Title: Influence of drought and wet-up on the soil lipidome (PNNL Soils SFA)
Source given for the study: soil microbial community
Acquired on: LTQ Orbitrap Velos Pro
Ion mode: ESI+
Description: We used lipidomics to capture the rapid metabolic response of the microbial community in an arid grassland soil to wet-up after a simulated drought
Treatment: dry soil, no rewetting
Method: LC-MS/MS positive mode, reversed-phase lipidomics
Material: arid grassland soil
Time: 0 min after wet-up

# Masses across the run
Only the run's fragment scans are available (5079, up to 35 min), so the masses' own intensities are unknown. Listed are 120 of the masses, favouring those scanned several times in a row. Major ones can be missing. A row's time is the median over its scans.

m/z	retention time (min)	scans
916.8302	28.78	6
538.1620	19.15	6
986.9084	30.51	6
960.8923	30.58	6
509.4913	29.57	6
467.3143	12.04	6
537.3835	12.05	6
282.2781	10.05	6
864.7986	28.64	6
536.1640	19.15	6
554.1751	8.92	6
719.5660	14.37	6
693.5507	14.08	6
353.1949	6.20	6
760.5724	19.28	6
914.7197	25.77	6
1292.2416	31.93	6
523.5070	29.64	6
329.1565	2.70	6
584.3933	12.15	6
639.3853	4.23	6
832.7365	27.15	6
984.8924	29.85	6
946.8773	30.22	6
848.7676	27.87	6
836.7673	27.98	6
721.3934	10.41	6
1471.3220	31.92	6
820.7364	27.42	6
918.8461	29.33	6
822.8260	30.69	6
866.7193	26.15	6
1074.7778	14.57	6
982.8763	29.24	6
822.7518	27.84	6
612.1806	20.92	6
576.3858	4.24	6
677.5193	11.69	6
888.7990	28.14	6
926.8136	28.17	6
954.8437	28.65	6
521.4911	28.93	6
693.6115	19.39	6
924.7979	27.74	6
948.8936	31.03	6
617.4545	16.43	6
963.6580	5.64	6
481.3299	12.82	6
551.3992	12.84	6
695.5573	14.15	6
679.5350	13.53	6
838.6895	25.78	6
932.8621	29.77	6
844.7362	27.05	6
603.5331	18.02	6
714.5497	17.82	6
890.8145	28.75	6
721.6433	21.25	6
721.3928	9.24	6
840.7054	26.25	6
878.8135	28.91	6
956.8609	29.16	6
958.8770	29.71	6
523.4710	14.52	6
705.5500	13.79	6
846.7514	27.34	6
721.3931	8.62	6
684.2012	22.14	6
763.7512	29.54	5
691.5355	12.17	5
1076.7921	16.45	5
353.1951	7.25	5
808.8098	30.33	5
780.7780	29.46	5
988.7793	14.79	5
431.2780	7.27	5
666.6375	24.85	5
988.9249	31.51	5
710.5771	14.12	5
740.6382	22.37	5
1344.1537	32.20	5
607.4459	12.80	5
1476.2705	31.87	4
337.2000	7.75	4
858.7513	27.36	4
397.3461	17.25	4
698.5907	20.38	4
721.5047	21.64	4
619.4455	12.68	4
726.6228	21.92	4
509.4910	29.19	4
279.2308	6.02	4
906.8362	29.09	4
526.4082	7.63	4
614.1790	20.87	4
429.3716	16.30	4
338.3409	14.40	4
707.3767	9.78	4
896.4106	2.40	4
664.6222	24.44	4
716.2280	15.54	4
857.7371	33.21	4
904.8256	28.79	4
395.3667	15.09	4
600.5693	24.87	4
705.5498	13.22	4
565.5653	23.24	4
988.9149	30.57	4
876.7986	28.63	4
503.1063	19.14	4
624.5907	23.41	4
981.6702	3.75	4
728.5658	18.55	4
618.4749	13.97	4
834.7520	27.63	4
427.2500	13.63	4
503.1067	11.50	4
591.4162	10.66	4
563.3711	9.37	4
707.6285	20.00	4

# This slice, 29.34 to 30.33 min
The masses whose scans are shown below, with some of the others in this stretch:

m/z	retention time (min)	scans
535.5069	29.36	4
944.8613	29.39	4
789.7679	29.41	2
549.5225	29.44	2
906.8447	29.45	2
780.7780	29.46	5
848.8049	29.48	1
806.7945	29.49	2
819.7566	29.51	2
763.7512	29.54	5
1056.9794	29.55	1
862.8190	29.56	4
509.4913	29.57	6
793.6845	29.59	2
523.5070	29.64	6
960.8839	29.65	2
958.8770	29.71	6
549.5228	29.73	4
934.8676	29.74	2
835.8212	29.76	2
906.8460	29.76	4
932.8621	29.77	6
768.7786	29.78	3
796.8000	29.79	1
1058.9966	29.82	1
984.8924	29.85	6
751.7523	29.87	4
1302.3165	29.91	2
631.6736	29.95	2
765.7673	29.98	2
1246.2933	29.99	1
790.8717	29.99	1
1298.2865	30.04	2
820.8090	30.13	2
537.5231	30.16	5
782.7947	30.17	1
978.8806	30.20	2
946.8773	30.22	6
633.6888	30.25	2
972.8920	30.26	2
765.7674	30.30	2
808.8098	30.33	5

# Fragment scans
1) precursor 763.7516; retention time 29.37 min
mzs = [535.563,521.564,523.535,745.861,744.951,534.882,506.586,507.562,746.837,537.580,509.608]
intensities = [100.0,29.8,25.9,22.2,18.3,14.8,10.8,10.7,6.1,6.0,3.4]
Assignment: Tentative composition C50H99O4+. A better scan would help confirm this.

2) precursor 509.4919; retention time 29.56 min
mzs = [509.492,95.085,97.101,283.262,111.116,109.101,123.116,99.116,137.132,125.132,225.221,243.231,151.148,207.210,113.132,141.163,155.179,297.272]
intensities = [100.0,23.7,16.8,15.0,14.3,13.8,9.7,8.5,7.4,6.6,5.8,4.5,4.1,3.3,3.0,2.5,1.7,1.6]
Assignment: Tentative composition C33H65O3+. (p = 0.66)

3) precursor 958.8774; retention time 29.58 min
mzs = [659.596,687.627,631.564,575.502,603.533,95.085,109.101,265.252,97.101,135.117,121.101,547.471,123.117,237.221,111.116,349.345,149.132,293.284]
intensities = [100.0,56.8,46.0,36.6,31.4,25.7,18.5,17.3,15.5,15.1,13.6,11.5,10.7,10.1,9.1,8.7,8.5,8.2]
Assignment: [M+NH4]+ of TG 58:3, C61H112O6 (rule-based lipid annotation). Sum composition; the individual chains are not resolved.

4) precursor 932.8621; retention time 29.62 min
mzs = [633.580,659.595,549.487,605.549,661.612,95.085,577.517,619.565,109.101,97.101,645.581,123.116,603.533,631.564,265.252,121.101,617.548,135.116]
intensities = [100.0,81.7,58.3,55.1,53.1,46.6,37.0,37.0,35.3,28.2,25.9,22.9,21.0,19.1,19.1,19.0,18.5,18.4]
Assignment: Lipid: TG 56:2 (C59H110O6, [M+NH4]+). Sum composition; the individual chains are not resolved.

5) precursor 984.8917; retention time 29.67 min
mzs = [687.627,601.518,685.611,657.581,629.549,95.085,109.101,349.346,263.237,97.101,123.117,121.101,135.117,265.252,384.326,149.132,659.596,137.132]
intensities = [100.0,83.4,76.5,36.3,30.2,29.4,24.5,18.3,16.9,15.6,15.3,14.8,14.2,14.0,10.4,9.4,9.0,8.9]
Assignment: Lipid: TG 60:4 (C63H114O6, [M+NH4]+). Sum composition; the individual chains are not resolved.

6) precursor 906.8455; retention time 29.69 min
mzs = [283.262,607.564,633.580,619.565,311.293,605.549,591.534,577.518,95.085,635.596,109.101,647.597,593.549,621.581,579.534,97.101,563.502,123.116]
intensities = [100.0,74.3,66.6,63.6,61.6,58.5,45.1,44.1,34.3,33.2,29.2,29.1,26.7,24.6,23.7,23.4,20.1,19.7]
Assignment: triacylglycerol; TG 54:1; C57H108O6; [M+NH4]+.

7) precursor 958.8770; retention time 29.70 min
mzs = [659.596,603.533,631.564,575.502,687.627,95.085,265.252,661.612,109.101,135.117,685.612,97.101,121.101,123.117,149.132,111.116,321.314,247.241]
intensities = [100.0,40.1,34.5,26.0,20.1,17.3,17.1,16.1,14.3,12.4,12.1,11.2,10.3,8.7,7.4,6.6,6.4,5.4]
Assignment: Lipid: TG 58:3 (C61H112O6, [M+NH4]+). Only the total of carbons and double bonds is known.

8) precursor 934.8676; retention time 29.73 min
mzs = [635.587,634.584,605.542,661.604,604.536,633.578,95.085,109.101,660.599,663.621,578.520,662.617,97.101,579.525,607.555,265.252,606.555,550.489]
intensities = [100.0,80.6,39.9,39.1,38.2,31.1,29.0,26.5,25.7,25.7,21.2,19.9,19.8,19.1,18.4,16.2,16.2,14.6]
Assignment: Tentative composition C59H114NO6+. What was isolated is the M+2 isotope of that ion.

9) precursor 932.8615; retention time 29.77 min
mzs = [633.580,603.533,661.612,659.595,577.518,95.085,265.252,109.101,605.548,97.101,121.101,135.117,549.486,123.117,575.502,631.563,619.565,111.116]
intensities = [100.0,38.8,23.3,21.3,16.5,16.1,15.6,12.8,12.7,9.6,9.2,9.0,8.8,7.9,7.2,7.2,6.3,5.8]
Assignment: [M+NH4]+ of TG 56:2, C59H110O6 (rule-based lipid annotation). Sum composition; the individual chains are not resolved.

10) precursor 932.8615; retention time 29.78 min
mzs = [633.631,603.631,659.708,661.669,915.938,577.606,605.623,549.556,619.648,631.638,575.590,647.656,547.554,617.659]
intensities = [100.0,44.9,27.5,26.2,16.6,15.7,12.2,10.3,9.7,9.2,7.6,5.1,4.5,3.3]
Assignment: Tentative composition C59H114NO6+.

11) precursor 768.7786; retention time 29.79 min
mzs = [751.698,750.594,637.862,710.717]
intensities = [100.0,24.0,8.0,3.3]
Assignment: Tentative composition C49H102NO4+. This ion alone may not settle the call.

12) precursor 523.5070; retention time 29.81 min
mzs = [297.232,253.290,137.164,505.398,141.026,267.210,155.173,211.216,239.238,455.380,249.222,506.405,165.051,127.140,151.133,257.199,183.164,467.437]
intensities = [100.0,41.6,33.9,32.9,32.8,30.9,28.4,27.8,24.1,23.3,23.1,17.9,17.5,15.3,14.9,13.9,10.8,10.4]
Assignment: Tentative composition C34H67O3+. A better scan would help confirm this.

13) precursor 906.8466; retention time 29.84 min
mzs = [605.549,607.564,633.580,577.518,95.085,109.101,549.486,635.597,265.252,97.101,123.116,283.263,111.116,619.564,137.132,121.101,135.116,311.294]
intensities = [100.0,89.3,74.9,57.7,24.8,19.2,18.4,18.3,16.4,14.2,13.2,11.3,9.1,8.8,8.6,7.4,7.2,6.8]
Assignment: Level 3: TG 54:1 | C57H108O6 | [M+NH4]+. Only the total of carbons and double bonds is known.

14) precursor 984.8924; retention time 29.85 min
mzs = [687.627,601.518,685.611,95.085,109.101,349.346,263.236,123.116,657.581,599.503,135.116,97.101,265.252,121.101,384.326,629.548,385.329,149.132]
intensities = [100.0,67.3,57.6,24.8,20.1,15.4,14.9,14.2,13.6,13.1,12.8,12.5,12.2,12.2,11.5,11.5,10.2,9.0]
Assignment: Level 3: TG 60:4 | C63H114O6 | [M+NH4]+.

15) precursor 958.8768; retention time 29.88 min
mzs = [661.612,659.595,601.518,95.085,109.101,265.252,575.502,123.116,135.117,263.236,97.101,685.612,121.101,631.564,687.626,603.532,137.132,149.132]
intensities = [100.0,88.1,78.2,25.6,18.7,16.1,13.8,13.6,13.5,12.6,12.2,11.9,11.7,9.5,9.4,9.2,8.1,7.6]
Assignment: [M+NH4]+ of TG 58:3, C61H112O6 (rule-based lipid annotation).

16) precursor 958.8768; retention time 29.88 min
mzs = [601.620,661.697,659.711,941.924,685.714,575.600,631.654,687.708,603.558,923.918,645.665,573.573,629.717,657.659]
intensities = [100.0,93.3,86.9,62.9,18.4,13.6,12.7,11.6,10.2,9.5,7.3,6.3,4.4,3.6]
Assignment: Tentative composition C61H116NO6+.

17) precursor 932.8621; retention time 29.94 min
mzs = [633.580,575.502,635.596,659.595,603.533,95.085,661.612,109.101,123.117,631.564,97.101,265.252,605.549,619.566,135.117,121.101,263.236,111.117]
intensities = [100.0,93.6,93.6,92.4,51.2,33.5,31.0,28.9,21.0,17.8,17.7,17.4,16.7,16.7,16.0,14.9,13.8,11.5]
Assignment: Lipid: TG 56:2 (C59H110O6, [M+NH4]+).

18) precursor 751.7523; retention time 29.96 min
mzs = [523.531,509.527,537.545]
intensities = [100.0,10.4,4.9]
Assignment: Tentative composition C49H99O4+. A better scan would help confirm this. Some main peaks are unassigned, so the spectrum may be mixed.

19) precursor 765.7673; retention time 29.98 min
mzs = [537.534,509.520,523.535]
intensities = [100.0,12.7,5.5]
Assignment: Tentative composition C50H101O4+. A better scan would help confirm this. Some main peaks are unassigned, so the spectrum may be mixed.

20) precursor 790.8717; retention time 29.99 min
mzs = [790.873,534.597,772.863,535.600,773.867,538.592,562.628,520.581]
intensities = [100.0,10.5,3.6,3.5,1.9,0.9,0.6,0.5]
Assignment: Mass differences fit H2O to 772.863. [M+H]+ of C54H111NO; a weak lead is N,N-dioctadecyloctadecan-1-amine oxide, CCCCCCCCCCCCCCCCCC[N+]([O-])(CCCCCCCCCCCCCCCCCC)CCCCCCCCCCCCCCCCCC or something close to it. (p = 0.60)

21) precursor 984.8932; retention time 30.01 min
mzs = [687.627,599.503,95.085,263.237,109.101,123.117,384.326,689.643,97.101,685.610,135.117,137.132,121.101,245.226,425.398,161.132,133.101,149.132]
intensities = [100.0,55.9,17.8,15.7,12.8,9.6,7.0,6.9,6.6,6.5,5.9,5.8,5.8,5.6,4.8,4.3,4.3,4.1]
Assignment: Lipid: TG 60:4 (C63H114O6, [M+NH4]+).

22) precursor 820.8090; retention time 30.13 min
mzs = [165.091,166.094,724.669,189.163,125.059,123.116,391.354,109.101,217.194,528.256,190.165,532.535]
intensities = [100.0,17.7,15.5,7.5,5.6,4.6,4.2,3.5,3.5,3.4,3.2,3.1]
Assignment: Tentative composition C53H106NO4+. A better scan would help confirm this. (p = 0.82)

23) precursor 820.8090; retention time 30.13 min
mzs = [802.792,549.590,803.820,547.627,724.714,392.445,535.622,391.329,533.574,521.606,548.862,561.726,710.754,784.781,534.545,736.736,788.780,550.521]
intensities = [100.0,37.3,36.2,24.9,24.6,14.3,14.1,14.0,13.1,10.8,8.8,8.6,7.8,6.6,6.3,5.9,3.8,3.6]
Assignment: Tentative composition C53H106NO4+.

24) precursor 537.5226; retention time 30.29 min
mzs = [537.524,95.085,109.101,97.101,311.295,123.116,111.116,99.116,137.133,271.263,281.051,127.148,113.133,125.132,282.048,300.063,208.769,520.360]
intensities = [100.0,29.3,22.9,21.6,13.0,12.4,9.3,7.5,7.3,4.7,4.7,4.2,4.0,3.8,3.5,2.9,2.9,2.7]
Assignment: Low-mass fragments fit 123.116 C9H15+, 111.116 C8H15+, 109.101 C8H13+, 97.101 C7H13+, 95.085 C7H11+. Candidate ion formulas, none certain: C35H69O3+ 0.89. If right, neutral C35H68O3, [M+H]+.

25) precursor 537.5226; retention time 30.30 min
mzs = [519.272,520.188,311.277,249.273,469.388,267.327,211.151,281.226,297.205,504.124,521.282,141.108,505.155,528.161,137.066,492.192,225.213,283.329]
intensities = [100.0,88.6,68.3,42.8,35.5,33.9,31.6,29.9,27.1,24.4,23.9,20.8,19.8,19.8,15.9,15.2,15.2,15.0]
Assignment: Unknown.

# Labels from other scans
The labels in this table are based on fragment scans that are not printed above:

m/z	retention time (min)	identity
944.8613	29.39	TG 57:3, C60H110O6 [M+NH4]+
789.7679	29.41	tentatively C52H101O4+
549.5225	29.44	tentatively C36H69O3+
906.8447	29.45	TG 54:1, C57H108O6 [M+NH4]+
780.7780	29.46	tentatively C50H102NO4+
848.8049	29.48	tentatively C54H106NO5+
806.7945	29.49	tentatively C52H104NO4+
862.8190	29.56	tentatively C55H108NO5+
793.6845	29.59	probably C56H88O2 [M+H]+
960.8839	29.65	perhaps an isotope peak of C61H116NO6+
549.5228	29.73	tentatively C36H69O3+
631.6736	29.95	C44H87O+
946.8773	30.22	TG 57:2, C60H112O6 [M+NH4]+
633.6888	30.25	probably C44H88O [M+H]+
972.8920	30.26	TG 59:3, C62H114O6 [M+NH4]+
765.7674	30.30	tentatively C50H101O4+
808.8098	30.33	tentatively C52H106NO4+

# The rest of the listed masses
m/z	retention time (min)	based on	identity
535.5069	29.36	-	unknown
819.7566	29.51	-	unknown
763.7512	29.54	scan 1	tentatively C50H99O4+
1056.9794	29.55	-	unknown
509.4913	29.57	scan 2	tentatively C33H65O3+
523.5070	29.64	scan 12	tentatively C34H67O3+
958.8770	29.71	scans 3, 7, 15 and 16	TG 58:3, C61H112O6 [M+NH4]+
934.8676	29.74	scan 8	perhaps an isotope peak of C59H114NO6+
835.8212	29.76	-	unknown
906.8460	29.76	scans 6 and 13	TG 54:1, C57H108O6 [M+NH4]+
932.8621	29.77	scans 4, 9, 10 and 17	TG 56:2, C59H110O6 [M+NH4]+
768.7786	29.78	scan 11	tentatively C49H102NO4+
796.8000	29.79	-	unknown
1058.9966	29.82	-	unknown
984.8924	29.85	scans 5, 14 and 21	TG 60:4, C63H114O6 [M+NH4]+
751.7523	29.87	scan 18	tentatively C49H99O4+ (the spectrum may be mixed)
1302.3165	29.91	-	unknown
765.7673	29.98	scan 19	tentatively C50H101O4+ (the spectrum may be mixed)
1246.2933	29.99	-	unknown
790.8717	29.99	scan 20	tentatively N,N-dioctadecyloctadecan-1-amine oxide or an isomer, C54H111NO [M+H]+, usually a lab contaminant
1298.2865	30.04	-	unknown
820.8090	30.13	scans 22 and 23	tentatively C53H106NO4+
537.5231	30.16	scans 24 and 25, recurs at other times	unknown (perhaps background, or a peak's tail)
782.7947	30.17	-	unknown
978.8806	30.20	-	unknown